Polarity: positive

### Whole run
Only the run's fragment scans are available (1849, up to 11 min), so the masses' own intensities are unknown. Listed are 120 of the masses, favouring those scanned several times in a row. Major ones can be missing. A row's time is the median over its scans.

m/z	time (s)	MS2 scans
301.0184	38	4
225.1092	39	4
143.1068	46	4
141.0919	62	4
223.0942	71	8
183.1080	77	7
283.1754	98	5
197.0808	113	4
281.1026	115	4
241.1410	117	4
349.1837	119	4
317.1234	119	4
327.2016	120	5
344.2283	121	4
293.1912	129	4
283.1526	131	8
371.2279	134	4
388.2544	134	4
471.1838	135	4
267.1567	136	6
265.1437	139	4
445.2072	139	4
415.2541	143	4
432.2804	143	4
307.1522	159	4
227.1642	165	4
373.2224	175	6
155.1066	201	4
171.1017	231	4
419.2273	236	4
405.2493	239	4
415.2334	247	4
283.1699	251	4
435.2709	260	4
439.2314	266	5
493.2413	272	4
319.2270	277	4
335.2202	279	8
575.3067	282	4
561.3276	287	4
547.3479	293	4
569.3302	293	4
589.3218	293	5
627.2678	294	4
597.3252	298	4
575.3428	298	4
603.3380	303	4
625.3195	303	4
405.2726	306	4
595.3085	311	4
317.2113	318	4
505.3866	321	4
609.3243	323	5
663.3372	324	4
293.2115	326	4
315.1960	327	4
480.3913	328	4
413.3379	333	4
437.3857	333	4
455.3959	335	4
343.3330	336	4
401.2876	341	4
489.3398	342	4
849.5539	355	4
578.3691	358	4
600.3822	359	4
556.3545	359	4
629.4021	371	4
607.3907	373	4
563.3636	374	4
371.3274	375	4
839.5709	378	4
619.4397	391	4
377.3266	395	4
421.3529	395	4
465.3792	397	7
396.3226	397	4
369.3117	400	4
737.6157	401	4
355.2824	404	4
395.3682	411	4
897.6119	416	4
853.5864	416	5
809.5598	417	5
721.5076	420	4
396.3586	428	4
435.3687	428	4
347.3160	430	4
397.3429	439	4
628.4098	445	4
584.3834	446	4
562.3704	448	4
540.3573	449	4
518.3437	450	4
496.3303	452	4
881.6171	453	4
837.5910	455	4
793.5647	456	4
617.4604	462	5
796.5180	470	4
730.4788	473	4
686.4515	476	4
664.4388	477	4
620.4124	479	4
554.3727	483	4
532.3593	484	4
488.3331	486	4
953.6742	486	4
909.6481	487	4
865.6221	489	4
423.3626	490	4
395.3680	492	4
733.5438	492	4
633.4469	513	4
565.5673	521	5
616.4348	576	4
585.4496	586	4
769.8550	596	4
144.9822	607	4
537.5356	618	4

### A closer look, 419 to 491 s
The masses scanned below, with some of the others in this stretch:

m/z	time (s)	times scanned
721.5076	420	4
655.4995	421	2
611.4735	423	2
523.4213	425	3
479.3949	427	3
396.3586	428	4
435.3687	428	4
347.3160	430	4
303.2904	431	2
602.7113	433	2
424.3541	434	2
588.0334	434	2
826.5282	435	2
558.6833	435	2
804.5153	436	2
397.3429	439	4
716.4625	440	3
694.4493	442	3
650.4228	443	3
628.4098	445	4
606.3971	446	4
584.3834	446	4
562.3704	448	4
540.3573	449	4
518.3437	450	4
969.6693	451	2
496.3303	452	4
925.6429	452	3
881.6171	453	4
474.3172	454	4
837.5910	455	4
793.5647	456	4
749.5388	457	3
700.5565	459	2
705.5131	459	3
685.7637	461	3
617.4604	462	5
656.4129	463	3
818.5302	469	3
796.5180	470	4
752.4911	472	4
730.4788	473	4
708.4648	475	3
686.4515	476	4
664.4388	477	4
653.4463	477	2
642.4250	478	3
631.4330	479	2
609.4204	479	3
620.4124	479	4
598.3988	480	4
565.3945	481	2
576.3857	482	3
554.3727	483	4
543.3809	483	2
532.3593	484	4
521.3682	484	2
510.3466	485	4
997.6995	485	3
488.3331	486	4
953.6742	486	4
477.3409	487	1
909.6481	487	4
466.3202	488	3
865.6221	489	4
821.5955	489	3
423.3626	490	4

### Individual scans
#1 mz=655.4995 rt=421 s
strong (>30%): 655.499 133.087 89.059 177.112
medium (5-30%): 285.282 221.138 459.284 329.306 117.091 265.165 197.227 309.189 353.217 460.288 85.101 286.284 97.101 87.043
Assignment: Ion C34H71O11+, likely [M+H]+ of C34H70O11; structure open.
Fragment ions: 85.101 C6H13+; 89.059 C4H9O2+; 97.101 C7H13+; 117.091 C6H13O2+; 177.112 C8H17O4+; 221.138 C10H21O5+; 265.165 C12H25O6+; 329.306 C20H41O3+; 353.217 C16H33O8+; 655.499 C34H71O11+ (precursor)
Structure candidates for C34H70O11 [M+H]+, most likely first: CCCCCCCCCCCCCCOCCOCCOCCOCCOCCOCCOCCOCCOCCOCCO 47%; something else 53%

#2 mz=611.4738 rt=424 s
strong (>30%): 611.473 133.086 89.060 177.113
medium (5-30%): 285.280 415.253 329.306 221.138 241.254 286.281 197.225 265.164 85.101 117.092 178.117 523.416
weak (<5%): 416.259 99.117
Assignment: Likely CCCCCCCCCCCCCCOCCOCCOCCOCCOCCOCCOCCOCCOCCO or a close isomer (C32H66O10, [M+H]+).
Fragment ions: 85.101 C6H13+; 89.060 C4H9O2+; 99.117 C7H15+; 133.086 C6H13O3+; 197.225 C14H29+; 221.138 C10H21O5+; 265.164 C12H25O6+; 329.306 C20H41O3+; 415.253 C18H39O10+ (C14H28 lost); 611.473 C32H67O10+ (precursor)

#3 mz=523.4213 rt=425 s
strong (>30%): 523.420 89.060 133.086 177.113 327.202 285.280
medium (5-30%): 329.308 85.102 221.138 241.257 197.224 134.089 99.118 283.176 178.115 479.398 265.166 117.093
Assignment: Ion C28H59O8+, likely [M+H]+ of C28H58O8; structure open. A better scan would help confirm this.
Fragment ions: 327.202 C14H31O8+ (C14H28 lost); 523.420 C28H59O8+ (precursor)
Structure candidates for C28H58O8 [M+H]+, most likely first: CCCCCCCCCCCCCCOCCOCCOCCOCCOCCOCCOCCO 35%; CCCCCCCCOCCOCCOCCOCCOCCOCCOCCOCCCCCC 3%; something else 62%

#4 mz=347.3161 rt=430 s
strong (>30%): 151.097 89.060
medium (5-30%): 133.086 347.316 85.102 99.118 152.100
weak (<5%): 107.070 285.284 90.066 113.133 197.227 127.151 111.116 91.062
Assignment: Likely 2-[2-(2-tetradecoxyethoxy)ethoxy]ethanol, CCCCCCCCCCCCCCOCCOCCOCCO or a close isomer (C20H42O4, [M+H]+). Likely class: Organooxygen compounds.
Fragment ions: 85.102 C6H13+; 107.070 C4H11O3+; 151.097 C6H15O4+ (C14H28 lost); 347.316 C20H43O4+ (precursor)

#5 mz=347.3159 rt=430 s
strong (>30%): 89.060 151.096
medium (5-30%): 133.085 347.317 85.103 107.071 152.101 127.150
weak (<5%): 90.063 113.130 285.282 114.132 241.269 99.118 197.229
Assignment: Likely 2-[2-(2-tetradecoxyethoxy)ethoxy]ethanol, CCCCCCCCCCCCCCOCCOCCOCCO or a close isomer (C20H42O4, [M+H]+).
Fragment ions: 107.071 C4H11O3+; 151.096 C6H15O4+ (C14H28 lost); 347.317 C20H43O4+ (precursor)

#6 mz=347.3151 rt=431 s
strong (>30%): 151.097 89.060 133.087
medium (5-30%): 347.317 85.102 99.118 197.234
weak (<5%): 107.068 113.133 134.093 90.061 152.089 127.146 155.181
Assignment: Composition C20H43O4+; not identified further. A better scan would help confirm this.

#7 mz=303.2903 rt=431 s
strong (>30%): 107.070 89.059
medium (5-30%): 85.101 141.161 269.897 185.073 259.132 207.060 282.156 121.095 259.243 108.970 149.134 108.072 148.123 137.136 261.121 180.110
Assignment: Tentative composition C18H39O3+. A better scan would help confirm this.
Fragment ions: 85.101 C6H13+; 107.070 C4H11O3+ (C14H28 lost)
Structure candidates for C18H38O3 [M+H]+, most likely first: 2-(2-tetradecoxyethoxy)ethanol, CCCCCCCCCCCCCCOCCOCCO 10%; 2-methoxy-3-tetradecoxypropan-1-ol, CCCCCCCCCCCCCCOCC(CO)OC 6%; 2-(2-tetradecan-4-yloxyethoxy)ethanol, CCCCCCCCCCC(CCC)OCCOCCO 5%; 2-(2-tetradecan-7-yloxyethoxy)ethanol, CCCCCCCC(CCCCCC)OCCOCCO 3%; 2-[2-(8-ethyldodecan-6-yloxy)ethoxy]ethanol, CCCCCC(CC(CC)CCCC)OCCOCCO 3%; something else 73%

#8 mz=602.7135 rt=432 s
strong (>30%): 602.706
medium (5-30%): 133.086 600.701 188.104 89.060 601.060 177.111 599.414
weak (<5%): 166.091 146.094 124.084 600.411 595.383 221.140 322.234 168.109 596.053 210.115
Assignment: Small ions: 133.086 C6H13O3+, 89.060 C4H9O2+. Commonly read as 133.086 (polyethylene glycol unit), 89.060 (polyethylene glycol unit), though other structures fit.

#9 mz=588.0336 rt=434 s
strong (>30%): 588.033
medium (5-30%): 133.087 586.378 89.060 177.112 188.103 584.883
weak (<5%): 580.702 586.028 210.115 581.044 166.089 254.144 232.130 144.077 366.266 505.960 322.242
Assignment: Small ions: 144.077 C5H10N3O2+, 89.060 C4H9O2+. Commonly read as 89.060 (polyethylene glycol unit), though other structures fit.

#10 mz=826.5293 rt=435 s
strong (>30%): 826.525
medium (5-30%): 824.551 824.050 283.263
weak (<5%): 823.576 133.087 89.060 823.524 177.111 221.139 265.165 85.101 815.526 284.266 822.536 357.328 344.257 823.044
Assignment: Small ions: 89.060 C4H9O2+, 85.101 C6H13+. Commonly read as 89.060 (polyethylene glycol unit), though other structures fit.

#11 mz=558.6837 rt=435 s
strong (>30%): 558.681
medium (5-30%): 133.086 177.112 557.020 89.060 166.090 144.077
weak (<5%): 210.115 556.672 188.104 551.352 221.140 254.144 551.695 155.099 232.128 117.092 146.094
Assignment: Small ions: 133.086 C6H13O3+, 89.060 C4H9O2+. Commonly read as 133.086 (polyethylene glycol unit), 89.060 (polyethylene glycol unit), though other structures fit.

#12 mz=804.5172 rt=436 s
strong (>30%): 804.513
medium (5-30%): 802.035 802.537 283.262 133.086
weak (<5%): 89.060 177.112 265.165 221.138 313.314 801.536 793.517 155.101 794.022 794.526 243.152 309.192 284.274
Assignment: Small ions: 133.086 C6H13O3+, 89.060 C4H9O2+. Commonly read as 133.086 (polyethylene glycol unit), 89.060 (polyethylene glycol unit), though other structures fit.

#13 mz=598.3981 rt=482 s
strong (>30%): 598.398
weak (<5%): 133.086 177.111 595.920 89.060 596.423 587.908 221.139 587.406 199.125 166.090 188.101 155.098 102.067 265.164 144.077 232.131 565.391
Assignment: Small ions: 133.086 C6H13O3+, 89.060 C4H9O2+. Commonly read as 133.086 (polyethylene glycol unit), 89.060 (polyethylene glycol unit), though other structures fit.

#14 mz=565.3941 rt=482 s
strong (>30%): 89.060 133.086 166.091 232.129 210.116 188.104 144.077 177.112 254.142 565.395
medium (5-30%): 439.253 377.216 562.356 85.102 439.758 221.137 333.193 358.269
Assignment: Small ions: 133.086 C6H13O3+, 89.060 C4H9O2+, 85.102 C6H13+. Commonly read as 133.086 (polyethylene glycol unit), 89.060 (polyethylene glycol unit), though other structures fit.

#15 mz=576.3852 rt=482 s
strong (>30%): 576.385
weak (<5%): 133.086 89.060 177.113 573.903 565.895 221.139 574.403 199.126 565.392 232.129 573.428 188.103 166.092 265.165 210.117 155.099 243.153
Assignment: Small ions: 133.086 C6H13O3+, 89.060 C4H9O2+. Commonly read as 133.086 (polyethylene glycol unit), 89.060 (polyethylene glycol unit), though other structures fit.

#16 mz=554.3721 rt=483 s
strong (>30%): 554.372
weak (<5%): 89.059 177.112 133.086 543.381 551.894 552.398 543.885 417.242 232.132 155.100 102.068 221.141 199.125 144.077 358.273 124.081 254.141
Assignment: Small ions: 133.086 C6H13O3+, 89.059 C4H9O2+. Commonly read as 133.086 (polyethylene glycol unit), 89.059 (polyethylene glycol unit), though other structures fit.

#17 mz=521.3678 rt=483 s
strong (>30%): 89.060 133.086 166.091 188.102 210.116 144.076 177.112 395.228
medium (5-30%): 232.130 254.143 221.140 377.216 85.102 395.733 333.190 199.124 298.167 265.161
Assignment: Small ions: 144.076 C5H10N3O2+, 133.086 C6H13O3+, 89.060 C4H9O2+. Commonly read as 133.086 (polyethylene glycol unit), 89.060 (polyethylene glycol unit), though other structures fit.

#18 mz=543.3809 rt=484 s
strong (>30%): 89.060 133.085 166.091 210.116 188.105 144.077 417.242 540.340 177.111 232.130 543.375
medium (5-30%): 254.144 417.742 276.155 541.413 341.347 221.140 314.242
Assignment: Small ions: 144.077 C5H10N3O2+, 89.060 C4H9O2+. Commonly read as 89.060 (polyethylene glycol unit), though other structures fit.

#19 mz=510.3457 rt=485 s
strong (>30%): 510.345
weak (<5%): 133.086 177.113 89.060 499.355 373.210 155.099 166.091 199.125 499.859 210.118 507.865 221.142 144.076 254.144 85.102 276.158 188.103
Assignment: Tentative composition C25H54NO5P2+. A better scan would help confirm this.

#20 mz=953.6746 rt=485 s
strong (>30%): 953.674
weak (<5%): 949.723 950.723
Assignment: Tentative composition C48H98NaO16+. This ion alone may not settle the call.

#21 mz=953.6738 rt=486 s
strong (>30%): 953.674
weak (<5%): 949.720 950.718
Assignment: Tentative composition C48H98NaO16+. This ion alone may not settle the call.

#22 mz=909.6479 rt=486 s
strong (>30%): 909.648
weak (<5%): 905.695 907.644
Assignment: Tentative composition C46H94NaO15+. This ion alone may not settle the call.

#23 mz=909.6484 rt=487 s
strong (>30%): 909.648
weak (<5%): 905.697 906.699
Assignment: Tentative composition C46H94NaO15+. This ion alone may not settle the call.

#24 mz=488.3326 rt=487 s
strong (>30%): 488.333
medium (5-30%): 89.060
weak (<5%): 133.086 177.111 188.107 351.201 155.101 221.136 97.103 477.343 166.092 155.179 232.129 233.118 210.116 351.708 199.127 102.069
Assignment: Small ions: 155.179 C11H23+, 133.086 C6H13O3+, 89.060 C4H9O2+. Commonly read as 133.086 (polyethylene glycol unit), 89.060 (polyethylene glycol unit), though other structures fit.

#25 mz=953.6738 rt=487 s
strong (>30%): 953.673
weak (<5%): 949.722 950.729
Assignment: Tentative composition C48H98NaO16+. This ion alone may not settle the call.

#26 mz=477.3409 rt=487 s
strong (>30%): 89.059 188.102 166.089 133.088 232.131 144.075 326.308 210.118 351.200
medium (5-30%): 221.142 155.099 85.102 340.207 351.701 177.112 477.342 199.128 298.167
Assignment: Small ions: 89.059 C4H9O2+. Commonly read as 89.059 (polyethylene glycol unit), though other structures fit.

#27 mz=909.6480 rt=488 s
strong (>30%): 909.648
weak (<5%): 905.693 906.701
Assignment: Tentative composition C46H94NaO15+. This ion alone may not settle the call.

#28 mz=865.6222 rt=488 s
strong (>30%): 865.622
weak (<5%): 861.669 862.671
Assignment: Tentative composition C44H90NaO14+. This ion alone may not settle the call.

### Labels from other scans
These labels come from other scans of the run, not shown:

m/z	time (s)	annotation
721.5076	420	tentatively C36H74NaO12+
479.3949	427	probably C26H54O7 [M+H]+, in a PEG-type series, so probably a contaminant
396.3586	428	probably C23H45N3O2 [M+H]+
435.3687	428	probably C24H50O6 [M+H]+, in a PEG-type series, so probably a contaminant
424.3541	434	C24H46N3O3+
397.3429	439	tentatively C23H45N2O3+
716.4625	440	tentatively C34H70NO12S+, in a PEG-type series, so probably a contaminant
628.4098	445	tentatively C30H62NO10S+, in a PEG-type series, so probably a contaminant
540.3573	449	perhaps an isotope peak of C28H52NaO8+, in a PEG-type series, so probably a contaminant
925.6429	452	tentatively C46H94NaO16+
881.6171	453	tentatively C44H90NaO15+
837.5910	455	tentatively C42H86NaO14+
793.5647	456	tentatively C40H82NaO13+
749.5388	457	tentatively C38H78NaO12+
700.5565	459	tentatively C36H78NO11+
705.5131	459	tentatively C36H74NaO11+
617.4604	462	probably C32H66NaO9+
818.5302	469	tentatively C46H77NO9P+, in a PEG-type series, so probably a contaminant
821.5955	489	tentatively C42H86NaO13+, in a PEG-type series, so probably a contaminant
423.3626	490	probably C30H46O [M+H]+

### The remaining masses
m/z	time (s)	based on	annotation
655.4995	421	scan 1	probably C34H70O11 [M+H]+, in a PEG-type series, so probably a contaminant
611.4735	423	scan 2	likely CCCCCCCCCCCCCCOCCOCCOCCOCCOCCOCCOCCOCCOCCO or an isomer, C32H66O10 [M+H]+, usually a lab contaminant
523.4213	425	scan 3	probably C28H58O8 [M+H]+, in a PEG-type series, so probably a contaminant
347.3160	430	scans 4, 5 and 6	likely 2-[2-(2-tetradecoxyethoxy)ethoxy]ethanol or an isomer, C20H42O4 [M+H]+, usually a lab contaminant
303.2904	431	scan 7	tentatively C18H39O3+
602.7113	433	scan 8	no label
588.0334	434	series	likely an ethoxylated polymer, in a series with steps of C2H4O
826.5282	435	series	likely an ethoxylated polymer, in a series with steps of C2H4O
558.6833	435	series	likely an ethoxylated polymer, in a series with steps of C2H4O
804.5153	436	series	likely an ethoxylated polymer, in a series with steps of C2H4O
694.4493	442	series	likely an ethoxylated polymer, in a series with steps of C2H4O
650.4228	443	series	likely an ethoxylated polymer, in a series with steps of C2H4O
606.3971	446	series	likely an ethoxylated polymer, in a series with steps of C2H4O
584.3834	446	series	likely an ethoxylated polymer, in a series with steps of C2H4O
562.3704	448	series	likely an ethoxylated polymer, in a series with steps of C2H4O
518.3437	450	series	likely an ethoxylated polymer, in a series with steps of C2H4O
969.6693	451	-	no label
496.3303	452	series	likely an ethoxylated polymer, in a series with steps of C2H4O
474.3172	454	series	likely an ethoxylated polymer, in a series with steps of C2H4O
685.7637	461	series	likely an ethoxylated polymer, in a series with steps of C2H4O
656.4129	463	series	likely an ethoxylated polymer, in a series with steps of C2H4O
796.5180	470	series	likely an ethoxylated polymer, in a series with steps of C2H4O
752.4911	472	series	likely an ethoxylated polymer, in a series with steps of C2H4O
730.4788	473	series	likely an ethoxylated polymer, in a series with steps of C2H4O
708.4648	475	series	likely an ethoxylated polymer, in a series with steps of C2H4O
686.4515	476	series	likely an ethoxylated polymer, in a series with steps of C2H4O
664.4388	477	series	likely an ethoxylated polymer, in a series with steps of C2H4O
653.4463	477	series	likely an ethoxylated polymer, in a series with steps of C2H4O
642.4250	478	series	likely an ethoxylated polymer, in a series with steps of C2H4O
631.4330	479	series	likely an ethoxylated polymer, in a series with steps of C2H4O
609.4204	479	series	likely an ethoxylated polymer, in a series with steps of C2H4O
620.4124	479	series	likely an ethoxylated polymer, in a series with steps of C2H4O
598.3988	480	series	likely an ethoxylated polymer, in a series with steps of C2H4O
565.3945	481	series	likely an ethoxylated polymer, in a series with steps of C2H4O
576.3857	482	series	likely an ethoxylated polymer, in a series with steps of C2H4O
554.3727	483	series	likely an ethoxylated polymer, in a series with steps of C2H4O
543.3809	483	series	likely an ethoxylated polymer, in a series with steps of C2H4O
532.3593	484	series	likely an ethoxylated polymer, in a series with steps of C2H4O
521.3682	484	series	likely an ethoxylated polymer, in a series with steps of C2H4O
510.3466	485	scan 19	tentatively C25H54NO5P2+, in a PEG-type series, so probably a contaminant
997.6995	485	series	likely an ethoxylated polymer, in a series with steps of C2H4O
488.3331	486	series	likely an ethoxylated polymer, in a series with steps of C2H4O
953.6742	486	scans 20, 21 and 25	tentatively C48H98NaO16+, in a PEG-type series, so probably a contaminant
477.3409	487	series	likely an ethoxylated polymer, in a series with steps of C2H4O
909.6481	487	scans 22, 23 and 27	tentatively C46H94NaO15+, in a PEG-type series, so probably a contaminant
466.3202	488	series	likely an ethoxylated polymer, in a series with steps of C2H4O
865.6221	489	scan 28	tentatively C44H90NaO14+, in a PEG-type series, so probably a contaminant